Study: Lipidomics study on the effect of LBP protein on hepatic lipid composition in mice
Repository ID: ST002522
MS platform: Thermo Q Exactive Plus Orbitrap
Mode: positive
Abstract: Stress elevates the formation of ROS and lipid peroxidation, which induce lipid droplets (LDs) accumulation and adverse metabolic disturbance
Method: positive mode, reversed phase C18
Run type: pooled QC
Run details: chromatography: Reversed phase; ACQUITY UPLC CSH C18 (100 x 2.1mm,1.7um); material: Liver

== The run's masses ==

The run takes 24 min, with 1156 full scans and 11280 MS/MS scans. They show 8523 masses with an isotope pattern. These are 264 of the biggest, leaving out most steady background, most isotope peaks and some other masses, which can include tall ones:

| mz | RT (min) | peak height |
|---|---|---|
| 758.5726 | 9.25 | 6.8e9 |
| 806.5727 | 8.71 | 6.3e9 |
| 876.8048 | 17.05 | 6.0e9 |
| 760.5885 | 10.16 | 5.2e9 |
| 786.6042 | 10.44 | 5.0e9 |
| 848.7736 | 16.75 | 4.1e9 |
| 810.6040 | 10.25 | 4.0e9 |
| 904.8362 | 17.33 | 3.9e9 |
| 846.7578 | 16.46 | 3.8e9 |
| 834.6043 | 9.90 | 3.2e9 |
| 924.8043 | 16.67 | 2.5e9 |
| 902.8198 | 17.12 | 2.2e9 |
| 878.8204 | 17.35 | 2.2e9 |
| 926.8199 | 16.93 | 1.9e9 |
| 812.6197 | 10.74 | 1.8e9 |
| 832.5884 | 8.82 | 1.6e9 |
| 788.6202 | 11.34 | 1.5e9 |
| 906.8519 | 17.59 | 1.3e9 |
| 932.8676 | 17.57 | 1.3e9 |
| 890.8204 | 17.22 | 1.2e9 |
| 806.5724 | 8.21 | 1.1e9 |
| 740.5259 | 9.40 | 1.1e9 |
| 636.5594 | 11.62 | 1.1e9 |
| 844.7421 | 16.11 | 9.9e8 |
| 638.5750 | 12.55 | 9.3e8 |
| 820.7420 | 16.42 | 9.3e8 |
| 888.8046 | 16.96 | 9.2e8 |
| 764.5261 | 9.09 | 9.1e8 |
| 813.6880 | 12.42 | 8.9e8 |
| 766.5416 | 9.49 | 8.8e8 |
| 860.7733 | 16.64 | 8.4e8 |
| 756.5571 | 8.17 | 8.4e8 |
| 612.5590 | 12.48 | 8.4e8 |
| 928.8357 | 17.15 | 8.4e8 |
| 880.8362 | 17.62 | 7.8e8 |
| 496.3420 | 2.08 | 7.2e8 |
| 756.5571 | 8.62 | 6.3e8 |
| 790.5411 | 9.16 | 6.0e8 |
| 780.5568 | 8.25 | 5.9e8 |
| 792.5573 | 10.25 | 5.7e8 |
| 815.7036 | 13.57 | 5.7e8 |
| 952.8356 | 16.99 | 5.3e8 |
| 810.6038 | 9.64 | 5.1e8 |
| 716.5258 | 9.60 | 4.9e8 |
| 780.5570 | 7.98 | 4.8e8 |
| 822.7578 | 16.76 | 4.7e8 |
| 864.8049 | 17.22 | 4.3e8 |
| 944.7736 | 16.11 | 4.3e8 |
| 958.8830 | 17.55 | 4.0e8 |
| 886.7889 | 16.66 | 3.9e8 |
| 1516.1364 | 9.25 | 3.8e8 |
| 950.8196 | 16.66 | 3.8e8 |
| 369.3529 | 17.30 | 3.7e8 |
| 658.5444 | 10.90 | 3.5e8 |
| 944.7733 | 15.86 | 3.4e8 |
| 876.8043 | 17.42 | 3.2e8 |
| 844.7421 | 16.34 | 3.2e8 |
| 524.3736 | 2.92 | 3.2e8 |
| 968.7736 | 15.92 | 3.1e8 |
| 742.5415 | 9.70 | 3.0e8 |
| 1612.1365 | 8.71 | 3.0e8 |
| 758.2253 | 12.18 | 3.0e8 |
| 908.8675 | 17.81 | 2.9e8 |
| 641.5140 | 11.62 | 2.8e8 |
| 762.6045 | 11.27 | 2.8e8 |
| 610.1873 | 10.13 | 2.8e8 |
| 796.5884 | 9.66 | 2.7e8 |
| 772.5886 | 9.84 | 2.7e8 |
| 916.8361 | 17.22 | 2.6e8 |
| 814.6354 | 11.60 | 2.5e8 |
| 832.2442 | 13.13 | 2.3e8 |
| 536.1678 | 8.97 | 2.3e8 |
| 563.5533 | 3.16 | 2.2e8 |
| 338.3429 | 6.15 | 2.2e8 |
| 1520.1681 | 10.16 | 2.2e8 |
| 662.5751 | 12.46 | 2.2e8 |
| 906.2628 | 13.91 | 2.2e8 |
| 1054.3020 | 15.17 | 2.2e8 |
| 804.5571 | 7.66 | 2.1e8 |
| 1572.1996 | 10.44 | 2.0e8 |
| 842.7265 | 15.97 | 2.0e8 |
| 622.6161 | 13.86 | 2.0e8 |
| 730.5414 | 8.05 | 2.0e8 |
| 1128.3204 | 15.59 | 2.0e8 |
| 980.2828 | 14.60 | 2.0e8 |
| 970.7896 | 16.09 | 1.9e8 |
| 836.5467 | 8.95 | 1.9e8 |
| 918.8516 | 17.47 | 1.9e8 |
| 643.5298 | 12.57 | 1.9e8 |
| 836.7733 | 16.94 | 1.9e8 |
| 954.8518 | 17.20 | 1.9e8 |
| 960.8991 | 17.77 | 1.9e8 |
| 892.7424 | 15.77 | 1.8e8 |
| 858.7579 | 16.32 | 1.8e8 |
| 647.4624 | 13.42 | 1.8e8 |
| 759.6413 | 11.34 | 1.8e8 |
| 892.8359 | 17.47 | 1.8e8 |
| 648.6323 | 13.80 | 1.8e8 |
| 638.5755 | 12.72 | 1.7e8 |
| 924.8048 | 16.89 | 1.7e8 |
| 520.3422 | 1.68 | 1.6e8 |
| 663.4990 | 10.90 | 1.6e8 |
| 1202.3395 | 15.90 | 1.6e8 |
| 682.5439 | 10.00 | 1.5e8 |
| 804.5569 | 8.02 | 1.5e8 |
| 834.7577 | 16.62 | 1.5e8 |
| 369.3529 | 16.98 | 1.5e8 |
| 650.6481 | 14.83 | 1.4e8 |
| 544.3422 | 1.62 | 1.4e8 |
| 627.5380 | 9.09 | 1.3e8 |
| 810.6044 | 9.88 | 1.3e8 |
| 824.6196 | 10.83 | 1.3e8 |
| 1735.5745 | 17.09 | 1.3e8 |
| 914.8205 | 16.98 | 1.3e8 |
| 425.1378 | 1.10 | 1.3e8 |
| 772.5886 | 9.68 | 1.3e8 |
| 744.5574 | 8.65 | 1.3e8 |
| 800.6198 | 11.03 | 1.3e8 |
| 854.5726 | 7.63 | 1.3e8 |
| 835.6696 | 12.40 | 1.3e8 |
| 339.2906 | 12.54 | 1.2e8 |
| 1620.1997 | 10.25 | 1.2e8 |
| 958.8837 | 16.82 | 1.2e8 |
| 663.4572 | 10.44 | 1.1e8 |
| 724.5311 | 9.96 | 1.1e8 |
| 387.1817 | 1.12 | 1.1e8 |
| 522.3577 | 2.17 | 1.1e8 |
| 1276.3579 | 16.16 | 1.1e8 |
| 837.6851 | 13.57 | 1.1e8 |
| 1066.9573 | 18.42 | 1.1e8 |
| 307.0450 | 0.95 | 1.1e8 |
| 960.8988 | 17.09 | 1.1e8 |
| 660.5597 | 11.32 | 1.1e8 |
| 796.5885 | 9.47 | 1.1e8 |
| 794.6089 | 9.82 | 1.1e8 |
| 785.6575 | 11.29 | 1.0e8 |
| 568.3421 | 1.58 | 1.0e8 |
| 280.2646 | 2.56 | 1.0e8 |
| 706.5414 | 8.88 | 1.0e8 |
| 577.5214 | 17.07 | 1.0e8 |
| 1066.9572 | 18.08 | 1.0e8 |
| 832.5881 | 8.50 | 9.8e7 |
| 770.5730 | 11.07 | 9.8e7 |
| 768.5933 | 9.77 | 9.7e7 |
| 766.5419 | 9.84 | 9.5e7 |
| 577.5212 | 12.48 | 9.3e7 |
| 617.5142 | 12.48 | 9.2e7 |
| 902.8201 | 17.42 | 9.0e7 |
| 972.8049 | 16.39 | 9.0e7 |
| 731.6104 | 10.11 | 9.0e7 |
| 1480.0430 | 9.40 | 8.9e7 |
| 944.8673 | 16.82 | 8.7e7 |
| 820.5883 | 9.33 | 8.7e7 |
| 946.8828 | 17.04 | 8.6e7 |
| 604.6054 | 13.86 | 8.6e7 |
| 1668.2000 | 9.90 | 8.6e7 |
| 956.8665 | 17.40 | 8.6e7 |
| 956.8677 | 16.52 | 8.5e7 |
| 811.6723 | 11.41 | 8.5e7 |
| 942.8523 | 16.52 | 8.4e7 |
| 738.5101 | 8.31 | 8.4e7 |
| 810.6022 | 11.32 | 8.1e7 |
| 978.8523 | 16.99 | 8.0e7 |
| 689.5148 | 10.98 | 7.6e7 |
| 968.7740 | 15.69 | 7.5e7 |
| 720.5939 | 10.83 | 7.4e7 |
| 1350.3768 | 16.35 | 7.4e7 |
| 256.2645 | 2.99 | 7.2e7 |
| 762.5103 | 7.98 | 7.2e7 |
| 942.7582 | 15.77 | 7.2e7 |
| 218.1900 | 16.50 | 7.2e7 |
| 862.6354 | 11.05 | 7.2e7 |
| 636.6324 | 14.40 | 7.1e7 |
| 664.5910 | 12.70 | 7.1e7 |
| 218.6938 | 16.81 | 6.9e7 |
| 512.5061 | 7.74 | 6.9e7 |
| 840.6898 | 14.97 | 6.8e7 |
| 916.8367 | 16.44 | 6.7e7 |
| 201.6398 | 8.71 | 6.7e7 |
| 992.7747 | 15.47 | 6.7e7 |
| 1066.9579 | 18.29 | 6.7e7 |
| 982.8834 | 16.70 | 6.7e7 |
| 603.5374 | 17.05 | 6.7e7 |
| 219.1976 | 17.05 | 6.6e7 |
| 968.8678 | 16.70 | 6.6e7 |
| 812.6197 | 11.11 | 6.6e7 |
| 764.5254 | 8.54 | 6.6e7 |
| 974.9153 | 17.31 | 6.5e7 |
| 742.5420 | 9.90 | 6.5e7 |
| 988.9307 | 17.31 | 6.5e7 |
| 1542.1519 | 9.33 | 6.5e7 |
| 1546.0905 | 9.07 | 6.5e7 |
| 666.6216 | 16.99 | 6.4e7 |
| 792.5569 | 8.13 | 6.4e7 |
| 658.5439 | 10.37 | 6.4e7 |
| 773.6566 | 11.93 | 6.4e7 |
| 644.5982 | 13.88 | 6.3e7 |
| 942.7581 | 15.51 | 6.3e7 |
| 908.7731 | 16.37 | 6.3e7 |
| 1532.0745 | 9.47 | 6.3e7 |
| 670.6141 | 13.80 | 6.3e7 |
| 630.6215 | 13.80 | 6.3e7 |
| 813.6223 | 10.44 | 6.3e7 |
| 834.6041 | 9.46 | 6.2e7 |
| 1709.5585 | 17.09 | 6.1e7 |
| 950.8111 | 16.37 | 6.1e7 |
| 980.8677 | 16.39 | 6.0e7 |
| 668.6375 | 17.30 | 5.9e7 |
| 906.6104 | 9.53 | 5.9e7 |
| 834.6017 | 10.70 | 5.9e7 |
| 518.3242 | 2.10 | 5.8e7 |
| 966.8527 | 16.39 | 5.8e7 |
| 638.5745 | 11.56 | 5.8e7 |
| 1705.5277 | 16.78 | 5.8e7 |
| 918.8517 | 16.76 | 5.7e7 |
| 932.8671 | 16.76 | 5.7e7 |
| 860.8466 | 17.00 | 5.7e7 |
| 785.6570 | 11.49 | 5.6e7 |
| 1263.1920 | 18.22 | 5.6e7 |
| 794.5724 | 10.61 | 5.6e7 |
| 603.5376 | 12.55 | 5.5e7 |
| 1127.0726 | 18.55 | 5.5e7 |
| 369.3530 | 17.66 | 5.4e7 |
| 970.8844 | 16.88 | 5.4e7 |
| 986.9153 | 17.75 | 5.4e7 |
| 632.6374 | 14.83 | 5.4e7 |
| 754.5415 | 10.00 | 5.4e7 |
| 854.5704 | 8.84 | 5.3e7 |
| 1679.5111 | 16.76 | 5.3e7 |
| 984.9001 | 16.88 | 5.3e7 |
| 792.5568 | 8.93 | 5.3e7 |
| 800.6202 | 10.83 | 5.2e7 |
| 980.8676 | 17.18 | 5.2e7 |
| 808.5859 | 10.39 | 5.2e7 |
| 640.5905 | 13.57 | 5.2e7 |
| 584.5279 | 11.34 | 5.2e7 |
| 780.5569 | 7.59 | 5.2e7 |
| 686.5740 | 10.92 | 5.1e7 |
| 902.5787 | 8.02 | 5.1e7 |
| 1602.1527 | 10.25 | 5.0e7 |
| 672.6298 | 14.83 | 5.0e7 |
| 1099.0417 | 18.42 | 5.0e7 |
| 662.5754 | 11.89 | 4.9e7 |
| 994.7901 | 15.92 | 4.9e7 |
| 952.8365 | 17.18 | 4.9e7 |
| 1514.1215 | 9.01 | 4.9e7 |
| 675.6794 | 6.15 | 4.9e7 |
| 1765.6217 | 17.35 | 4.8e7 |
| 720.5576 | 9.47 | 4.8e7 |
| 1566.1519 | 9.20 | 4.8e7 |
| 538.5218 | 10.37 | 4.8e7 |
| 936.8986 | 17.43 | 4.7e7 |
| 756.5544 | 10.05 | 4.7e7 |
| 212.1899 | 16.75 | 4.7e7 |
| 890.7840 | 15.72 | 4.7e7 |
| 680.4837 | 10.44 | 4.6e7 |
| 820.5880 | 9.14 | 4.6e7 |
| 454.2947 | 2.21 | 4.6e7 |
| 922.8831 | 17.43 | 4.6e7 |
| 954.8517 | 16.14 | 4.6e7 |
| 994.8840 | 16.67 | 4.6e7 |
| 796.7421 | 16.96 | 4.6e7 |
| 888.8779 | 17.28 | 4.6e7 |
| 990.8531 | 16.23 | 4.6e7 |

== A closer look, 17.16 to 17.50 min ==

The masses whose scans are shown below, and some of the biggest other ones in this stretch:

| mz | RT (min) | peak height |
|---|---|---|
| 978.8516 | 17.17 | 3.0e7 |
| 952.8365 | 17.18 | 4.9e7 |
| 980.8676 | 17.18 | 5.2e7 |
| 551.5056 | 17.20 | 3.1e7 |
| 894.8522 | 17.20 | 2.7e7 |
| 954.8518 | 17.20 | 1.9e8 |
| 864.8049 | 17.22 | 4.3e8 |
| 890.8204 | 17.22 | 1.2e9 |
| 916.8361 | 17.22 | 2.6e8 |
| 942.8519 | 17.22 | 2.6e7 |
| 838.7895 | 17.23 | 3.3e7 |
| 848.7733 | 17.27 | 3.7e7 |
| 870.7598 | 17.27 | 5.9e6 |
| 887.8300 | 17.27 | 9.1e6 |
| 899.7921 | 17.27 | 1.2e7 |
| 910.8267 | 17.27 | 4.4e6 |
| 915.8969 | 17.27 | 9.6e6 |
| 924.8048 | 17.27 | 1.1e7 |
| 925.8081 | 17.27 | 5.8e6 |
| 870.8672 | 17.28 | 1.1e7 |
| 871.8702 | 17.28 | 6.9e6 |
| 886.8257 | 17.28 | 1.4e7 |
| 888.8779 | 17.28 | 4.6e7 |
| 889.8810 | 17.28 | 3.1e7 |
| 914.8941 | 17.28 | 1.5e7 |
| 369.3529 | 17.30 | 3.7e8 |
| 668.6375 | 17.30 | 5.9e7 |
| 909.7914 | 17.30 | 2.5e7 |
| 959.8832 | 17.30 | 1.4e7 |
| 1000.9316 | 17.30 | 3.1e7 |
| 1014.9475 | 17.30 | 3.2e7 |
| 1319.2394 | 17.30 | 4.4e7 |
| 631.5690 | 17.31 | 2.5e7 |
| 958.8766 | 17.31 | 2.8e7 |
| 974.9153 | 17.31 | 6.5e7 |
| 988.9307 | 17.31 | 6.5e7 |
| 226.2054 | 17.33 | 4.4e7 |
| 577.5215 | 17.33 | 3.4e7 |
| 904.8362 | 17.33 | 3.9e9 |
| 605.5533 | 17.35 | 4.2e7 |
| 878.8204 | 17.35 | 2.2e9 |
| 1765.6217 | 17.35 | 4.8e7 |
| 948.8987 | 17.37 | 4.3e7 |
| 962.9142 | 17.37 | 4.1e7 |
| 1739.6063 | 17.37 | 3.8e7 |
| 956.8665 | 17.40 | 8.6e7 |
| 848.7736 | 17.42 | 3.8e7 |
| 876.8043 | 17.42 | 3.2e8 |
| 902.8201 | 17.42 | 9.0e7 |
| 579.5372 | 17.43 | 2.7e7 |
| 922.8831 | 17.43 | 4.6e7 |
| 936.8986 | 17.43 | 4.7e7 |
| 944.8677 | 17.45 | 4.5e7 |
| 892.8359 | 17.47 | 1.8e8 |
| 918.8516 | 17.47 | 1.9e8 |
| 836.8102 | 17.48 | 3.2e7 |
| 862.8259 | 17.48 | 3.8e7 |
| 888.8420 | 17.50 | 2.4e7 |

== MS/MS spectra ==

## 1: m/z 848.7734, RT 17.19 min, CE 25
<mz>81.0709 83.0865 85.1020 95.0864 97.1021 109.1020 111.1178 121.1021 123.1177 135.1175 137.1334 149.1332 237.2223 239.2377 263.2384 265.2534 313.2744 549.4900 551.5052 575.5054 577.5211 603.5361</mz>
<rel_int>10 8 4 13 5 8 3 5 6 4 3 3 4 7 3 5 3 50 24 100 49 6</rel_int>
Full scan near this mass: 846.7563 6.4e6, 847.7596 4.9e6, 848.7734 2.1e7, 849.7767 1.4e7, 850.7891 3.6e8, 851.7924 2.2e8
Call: triacylglycerol; TG 50:2; C53H98O6; [M+NH4]+. Sum composition; the individual chains are not resolved.
Peaks:
81.0709: C6H9+
83.0865: C6H11+
95.0864: C7H11+
97.1021: C7H13+
109.1020: C8H13+
123.1177: C9H15+
135.1175: C10H15+
237.2223: C16H29O+
549.4900: C35H65O4+

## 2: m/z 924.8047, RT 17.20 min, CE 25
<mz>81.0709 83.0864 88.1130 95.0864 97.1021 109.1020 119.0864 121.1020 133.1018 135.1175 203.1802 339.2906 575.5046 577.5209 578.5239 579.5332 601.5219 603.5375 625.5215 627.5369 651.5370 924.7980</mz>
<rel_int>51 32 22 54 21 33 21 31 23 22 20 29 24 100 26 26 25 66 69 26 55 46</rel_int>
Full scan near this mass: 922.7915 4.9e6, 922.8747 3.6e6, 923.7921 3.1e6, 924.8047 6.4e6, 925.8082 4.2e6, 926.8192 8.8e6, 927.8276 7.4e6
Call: The ion is C59H106NO6+. Estimated probability 0.99. Class: Glycerolipids.
Peaks:
81.0709: C6H9+
83.0864: C6H11+
95.0864: C7H11+
97.1021: C7H13+
109.1020: C8H13+
119.0864: C9H11+
133.1018: C10H13+
135.1175: C10H15+
203.1802: C15H23+
601.5219: C39H69O4+
603.5375: C39H71O4+

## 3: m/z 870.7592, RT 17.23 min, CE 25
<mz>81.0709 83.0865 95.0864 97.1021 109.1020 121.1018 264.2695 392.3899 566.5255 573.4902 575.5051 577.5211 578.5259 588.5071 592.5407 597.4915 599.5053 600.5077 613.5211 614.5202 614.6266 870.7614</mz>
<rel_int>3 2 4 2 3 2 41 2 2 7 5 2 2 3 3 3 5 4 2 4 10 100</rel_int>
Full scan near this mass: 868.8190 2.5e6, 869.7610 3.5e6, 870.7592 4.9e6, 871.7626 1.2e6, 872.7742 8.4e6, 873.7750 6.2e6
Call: The ion is C55H100NO6+.

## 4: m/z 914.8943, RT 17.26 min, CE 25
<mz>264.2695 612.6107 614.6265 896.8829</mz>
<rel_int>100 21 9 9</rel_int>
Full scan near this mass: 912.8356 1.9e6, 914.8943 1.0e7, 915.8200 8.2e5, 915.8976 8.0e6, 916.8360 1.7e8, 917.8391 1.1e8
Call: Tentative composition C60H116NO4+.

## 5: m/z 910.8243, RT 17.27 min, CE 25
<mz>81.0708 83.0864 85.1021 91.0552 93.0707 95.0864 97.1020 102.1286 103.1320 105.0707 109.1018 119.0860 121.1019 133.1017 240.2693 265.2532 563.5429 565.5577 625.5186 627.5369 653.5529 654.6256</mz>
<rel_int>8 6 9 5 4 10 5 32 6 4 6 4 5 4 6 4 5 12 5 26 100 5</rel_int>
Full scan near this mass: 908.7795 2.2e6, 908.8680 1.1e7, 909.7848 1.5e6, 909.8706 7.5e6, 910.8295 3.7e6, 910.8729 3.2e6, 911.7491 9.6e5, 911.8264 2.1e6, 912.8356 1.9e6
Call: The ion is C59H108NO5+.

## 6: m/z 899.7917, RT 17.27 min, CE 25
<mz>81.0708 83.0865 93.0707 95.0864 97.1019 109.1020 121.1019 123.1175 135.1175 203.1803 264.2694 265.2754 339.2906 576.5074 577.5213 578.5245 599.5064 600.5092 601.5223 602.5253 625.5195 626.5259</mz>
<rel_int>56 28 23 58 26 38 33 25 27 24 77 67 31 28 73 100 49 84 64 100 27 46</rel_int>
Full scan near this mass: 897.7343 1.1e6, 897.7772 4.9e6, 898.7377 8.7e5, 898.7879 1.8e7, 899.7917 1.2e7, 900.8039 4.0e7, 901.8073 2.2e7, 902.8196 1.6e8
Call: The ion is C57H104NO6+. What was isolated is the M+1 isotope of that ion.

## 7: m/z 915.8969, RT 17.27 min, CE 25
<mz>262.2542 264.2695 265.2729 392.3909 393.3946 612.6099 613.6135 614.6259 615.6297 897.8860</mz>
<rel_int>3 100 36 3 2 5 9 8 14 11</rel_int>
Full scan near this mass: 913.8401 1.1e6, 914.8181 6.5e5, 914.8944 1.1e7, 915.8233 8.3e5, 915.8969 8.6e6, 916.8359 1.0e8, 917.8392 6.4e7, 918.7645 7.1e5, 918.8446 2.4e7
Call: Tentative composition C60H116NO4+. What was isolated is the M+1 isotope of that ion.

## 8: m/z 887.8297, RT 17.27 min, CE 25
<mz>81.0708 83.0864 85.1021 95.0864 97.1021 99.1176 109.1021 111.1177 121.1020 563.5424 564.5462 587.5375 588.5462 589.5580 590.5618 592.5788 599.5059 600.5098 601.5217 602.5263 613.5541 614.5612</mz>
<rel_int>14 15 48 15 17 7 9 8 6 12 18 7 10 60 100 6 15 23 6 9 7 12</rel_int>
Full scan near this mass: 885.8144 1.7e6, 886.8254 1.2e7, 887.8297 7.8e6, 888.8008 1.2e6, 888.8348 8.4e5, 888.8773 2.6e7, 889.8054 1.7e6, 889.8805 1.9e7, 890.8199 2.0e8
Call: The ion is C57H108NO5+. Estimated probability 0.96. Class: Glycerolipids. What was isolated is the M+1 isotope of that ion.

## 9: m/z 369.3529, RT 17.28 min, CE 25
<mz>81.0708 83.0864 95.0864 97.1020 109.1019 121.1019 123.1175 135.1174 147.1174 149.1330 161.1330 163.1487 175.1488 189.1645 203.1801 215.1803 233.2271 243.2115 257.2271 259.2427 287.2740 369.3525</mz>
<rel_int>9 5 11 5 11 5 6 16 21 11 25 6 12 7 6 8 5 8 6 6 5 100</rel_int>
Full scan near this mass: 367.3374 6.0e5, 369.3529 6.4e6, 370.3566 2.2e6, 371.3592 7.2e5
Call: Tentatively Cholesterol, CC(C)CCCC(C)C1CCC2C3CC=C4CC(O)CCC4(C)C3CCC12C or a related isomer (C27H46O, [M+H-H2O]+). Estimated probability 0.61. Class: Steroids and steroid derivatives.
Peaks:
81.0708: C6H9+
83.0864: C6H11+
95.0864: C7H11+
97.1020: C7H13+
109.1019: C8H13+
123.1175: C9H15+
135.1174: C10H15+
147.1174: C11H15+
149.1330: C11H17+
161.1330: C12H17+
163.1487: C12H19+
175.1488: C13H19+ loss of C14H26
189.1645: C14H21+ loss of C13H24
203.1801: C15H23+ loss of C12H22
215.1803: C16H23+ loss of C11H22
369.3525: C27H45+ (precursor)
Chance of each structure for C27H46O [M+H-H2O]+:
Cholesterol, CC(C)CCCC(C)C1CCC2C3CC=C4CC(O)CCC4(C)C3CCC12C 43%
not listed 57%

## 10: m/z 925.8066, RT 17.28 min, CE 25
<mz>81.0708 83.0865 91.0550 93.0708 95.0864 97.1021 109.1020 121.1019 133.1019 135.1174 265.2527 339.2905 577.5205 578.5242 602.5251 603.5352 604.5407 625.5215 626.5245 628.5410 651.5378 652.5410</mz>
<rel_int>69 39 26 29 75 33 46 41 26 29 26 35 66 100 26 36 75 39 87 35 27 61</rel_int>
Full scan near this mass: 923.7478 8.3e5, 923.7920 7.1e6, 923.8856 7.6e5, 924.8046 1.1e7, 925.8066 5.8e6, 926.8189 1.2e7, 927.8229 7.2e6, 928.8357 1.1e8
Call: The ion is C59H106NO6+. Estimated probability 0.97. Class: Glycerolipids. What was isolated is the M+1 isotope of that ion.

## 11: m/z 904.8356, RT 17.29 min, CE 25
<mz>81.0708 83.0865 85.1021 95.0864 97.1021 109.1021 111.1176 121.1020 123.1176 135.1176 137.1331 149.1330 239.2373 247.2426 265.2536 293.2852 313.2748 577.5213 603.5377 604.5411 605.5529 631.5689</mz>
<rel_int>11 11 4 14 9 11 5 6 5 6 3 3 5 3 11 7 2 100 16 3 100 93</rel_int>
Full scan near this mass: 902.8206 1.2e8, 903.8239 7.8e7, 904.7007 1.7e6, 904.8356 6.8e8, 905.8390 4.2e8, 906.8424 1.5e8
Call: Level 3: TG 54:2 | C57H106O6 | [M+NH4]+.
Peaks:
81.0708: C6H9+
83.0865: C6H11+
95.0864: C7H11+
97.1021: C7H13+
109.1021: C8H13+
111.1176: C8H15+
123.1176: C9H15+
135.1176: C10H15+
293.2852: C20H37O+
603.5377: C39H71O4+
605.5529: C39H73O4+
631.5689: C41H75O4+

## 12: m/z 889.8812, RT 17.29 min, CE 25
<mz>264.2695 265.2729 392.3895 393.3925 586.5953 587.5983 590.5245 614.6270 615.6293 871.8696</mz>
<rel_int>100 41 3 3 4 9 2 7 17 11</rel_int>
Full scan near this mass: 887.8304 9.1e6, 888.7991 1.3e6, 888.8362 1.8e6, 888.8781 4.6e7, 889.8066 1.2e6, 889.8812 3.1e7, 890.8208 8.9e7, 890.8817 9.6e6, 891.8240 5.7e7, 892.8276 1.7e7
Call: The ion is C58H114NO4+. What was isolated is the M+1 isotope of that ion.

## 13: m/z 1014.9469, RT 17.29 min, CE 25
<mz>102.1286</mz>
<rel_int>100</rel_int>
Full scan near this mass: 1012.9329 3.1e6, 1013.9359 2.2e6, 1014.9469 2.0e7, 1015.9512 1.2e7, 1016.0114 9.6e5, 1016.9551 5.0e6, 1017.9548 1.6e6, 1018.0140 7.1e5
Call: The ion is C65H124NO6+. Estimated probability 0.91. Class: Glycerolipids.

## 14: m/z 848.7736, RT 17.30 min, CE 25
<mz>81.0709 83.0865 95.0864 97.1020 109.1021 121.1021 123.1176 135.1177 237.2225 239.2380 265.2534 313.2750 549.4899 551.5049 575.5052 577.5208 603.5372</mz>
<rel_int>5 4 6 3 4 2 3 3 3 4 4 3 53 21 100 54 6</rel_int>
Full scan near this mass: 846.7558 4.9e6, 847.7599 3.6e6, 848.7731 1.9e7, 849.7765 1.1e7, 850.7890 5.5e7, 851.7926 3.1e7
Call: Lipid: TG 50:2 (C53H98O6, [M+NH4]+). Only the total of carbons and double bonds is known.
Peaks:
81.0709: C6H9+
95.0864: C7H11+
109.1021: C8H13+
239.2380: C16H31O+
603.5372: C39H71O4+

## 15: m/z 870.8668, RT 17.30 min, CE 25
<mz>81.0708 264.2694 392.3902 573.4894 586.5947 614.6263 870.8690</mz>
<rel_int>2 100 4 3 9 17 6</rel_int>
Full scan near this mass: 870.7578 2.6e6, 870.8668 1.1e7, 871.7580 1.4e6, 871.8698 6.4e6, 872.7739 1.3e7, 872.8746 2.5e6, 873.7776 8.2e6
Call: The ion is C58H112NO3+.

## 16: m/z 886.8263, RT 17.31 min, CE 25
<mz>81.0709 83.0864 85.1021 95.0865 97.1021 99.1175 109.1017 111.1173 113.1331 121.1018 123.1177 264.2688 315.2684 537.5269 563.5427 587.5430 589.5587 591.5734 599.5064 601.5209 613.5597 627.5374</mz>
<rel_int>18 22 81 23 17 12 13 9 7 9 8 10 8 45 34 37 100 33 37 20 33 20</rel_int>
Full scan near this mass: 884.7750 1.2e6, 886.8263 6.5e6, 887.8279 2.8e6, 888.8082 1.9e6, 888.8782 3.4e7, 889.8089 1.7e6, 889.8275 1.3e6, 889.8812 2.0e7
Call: Likely formula C57H104O5 ([M+NH4]+, ion C57H108NO5+). Estimated probability 0.92. Class: Glycerolipids.
Peaks:
81.0709: C6H9+
83.0864: C6H11+
85.1021: C6H13+
95.0865: C7H11+
97.1021: C7H13+
99.1175: C7H15+
109.1017: C8H13+
111.1173: C8H15+
113.1331: C8H17+
123.1177: C9H15+
537.5269: C35H69O3+
563.5427: C37H71O3+
587.5430: C39H71O3+
589.5587: C39H73O3+
613.5597: C41H73O3+

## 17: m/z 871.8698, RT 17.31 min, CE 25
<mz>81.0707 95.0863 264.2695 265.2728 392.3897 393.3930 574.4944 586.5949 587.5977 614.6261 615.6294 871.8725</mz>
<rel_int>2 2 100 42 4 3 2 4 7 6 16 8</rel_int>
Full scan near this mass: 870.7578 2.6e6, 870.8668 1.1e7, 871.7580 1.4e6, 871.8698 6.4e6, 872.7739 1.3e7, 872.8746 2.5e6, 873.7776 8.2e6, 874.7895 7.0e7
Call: The ion is C58H112NO3+. What was isolated is the M+1 isotope of that ion.

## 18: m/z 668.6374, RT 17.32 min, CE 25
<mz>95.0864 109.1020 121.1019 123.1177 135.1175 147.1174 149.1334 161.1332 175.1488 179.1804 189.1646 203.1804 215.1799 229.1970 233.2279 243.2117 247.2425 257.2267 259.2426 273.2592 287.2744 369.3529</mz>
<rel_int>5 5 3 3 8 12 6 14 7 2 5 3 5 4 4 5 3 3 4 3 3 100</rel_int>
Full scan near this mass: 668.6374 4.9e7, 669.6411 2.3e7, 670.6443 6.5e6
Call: Level 3: CE 18:1 | C45H78O2 | [M+NH4]+. The chain is known only by its carbons and double bonds.
Peaks:
95.0864: C7H11+
109.1020: C8H13+
135.1175: C10H15+
147.1174: C11H15+
149.1334: C11H17+
161.1332: C12H17+
175.1488: C13H19+
189.1646: C14H21+
233.2279: C17H29+

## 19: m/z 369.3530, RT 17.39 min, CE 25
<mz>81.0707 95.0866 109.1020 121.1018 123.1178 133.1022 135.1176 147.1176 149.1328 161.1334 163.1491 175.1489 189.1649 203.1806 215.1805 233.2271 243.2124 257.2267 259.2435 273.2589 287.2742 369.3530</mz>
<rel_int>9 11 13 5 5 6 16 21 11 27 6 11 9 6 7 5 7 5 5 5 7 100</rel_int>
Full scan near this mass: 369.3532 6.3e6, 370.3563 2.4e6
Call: The ion is C27H45+. Estimated probability 1.00. Class: Steroids and steroid derivatives.
Peaks:
81.0707: C6H9+
95.0866: C7H11+
109.1020: C8H13+
123.1178: C9H15+
133.1022: C10H13+
135.1176: C10H15+
147.1176: C11H15+
149.1328: C11H17+
161.1334: C12H17+
163.1491: C12H19+
175.1489: C13H19+ loss of C14H26
189.1649: C14H21+ loss of C13H24
203.1806: C15H23+ loss of C12H22
215.1805: C16H23+ loss of C11H22
243.2124: C18H27+ loss of C9H18
259.2435: C19H31+ loss of C8H14
273.2589: C20H33+ loss of C7H12
369.3530: C27H45+ (precursor)

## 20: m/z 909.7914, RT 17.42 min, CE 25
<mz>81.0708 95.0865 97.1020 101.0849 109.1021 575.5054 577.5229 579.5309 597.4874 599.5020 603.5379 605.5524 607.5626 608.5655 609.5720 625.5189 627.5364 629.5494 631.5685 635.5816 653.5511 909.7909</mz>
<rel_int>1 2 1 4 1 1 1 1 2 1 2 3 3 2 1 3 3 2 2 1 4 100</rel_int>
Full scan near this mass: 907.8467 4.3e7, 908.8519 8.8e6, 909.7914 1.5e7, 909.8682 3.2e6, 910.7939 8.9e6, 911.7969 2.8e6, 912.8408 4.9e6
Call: Appears at about the same time as scan 11, and together they fit one molecule, C57H106O6, as [M+NH4]+ there and [M+Na]+ here. So this ion is probably C57H106NaO6+.

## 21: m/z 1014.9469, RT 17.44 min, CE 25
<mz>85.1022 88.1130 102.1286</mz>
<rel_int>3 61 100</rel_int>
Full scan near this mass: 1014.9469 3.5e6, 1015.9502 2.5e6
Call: The ion is C65H124NO6+. Estimated probability 0.91. Class: Glycerolipids.

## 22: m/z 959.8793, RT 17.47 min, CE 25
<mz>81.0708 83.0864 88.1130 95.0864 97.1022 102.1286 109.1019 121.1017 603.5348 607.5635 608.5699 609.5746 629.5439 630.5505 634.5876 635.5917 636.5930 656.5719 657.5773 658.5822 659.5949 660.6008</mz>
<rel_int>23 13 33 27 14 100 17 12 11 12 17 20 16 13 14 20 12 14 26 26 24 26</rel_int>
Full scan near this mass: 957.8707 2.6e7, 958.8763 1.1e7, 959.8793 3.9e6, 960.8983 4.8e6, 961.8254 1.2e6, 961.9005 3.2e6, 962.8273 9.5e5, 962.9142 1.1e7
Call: The ion is C60H115N2O6+. Another ion of the same compound would help confirm this. Estimated probability 0.95.
Peaks:
81.0708: C6H9+
83.0864: C6H11+
88.1130: C5H14N+
95.0864: C7H11+
97.1022: C7H13+
102.1286: C6H16N+
109.1019: C8H13+
603.5348: C34H71N2O6+
629.5439: C40H71NO4+•
630.5505: C40H72NO4+
657.5773: C42H75NO4+•
658.5822: C42H76NO4+
660.6008: C42H78NO4+

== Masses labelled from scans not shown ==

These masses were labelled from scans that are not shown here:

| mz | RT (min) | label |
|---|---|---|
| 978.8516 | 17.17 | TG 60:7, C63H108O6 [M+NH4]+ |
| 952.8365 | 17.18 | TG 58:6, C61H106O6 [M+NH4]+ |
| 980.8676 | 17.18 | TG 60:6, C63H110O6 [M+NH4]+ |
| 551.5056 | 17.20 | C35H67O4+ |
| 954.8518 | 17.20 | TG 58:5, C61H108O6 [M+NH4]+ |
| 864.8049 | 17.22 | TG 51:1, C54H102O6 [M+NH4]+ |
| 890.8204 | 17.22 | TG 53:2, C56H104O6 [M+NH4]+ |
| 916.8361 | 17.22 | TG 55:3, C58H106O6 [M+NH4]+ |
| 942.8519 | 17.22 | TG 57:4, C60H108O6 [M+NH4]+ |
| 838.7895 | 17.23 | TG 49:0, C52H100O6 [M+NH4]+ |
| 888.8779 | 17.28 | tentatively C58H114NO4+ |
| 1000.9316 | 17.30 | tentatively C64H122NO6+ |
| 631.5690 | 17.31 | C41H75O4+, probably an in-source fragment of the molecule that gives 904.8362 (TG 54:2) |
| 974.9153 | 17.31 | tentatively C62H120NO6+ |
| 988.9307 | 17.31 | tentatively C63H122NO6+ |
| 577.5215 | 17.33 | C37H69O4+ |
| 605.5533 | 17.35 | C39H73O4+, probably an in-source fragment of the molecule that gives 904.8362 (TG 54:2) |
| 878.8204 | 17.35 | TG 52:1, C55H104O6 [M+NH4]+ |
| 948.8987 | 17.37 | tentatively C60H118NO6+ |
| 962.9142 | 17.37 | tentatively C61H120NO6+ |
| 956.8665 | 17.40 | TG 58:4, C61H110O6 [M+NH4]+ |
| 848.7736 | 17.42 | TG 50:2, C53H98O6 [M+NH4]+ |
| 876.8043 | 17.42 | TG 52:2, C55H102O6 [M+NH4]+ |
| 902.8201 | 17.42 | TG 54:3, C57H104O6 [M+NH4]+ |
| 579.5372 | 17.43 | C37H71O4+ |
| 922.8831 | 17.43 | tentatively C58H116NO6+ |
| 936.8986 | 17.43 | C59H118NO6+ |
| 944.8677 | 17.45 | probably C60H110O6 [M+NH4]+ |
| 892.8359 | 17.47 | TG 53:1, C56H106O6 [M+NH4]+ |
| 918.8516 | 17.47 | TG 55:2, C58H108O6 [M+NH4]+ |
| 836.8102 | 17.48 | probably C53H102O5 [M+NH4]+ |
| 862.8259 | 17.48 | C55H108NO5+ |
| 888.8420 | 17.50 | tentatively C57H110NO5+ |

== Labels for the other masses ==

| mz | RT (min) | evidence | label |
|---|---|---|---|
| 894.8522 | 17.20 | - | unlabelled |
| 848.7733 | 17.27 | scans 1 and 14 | TG 50:2, C53H98O6 [M+NH4]+ |
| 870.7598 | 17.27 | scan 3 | probably C55H100NO6+ |
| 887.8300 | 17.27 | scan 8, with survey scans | probably an isotope peak of 886.8257 |
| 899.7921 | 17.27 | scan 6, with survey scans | probably an isotope peak of 898.7883 |
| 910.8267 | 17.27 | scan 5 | probably C59H108NO5+ |
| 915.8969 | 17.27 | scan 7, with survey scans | probably an isotope peak of 914.8941 |
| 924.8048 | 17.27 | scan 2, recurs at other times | C59H106NO6+ (perhaps background, or a peak's tail) |
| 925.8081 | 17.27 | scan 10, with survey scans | probably an isotope peak of 924.8048 |
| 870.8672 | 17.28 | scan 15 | probably C58H112NO3+ |
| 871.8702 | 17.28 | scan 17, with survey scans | probably an isotope peak of 870.8672 |
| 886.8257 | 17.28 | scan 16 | probably C57H104O5 [M+NH4]+ |
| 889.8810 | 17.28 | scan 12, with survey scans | probably an isotope peak of 888.8779 |
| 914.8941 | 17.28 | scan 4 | tentatively C60H116NO4+ |
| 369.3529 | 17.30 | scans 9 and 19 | tentatively Cholesterol or an isomer, C27H46O [M+H-H2O]+ |
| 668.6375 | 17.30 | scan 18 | CE 18:1, C45H78O2 [M+NH4]+ |
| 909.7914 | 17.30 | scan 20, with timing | probably [M+Na]+ of the molecule that gives 904.8362 (TG 54:2) |
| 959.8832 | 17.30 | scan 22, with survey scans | probably an isotope peak of 958.8766, and not the ion that its scan alone suggests |
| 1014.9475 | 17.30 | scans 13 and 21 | C65H124NO6+ |
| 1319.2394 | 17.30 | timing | probably [2M+NH4]+ of the molecule that gives 668.6375 (CE 18:1) |
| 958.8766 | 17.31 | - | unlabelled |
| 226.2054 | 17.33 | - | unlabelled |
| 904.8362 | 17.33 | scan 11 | TG 54:2, C57H106O6 [M+NH4]+ |
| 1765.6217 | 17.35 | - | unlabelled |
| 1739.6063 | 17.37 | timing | probably [2M+NH4]+ of the molecule that gives 878.8204 (TG 52:1) |

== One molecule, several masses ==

- At 17.30 min, 2 masses probably come from one molecule, CE 18:1 (C45H78O2): 668.6375 [M+NH4]+ and 1319.2394 [2M+NH4]+.
- At 17.33 min, 4 masses probably come from one molecule, TG 54:2 (C57H106O6): 904.8362 [M+NH4]+, 909.7914 [M+Na]+, 605.5533 fragment and 631.5690 fragment.
- At 17.35 min, 2 masses probably come from one molecule, TG 52:1 (C55H104O6): 878.8204 [M+NH4]+ and 1739.6063 [2M+NH4]+.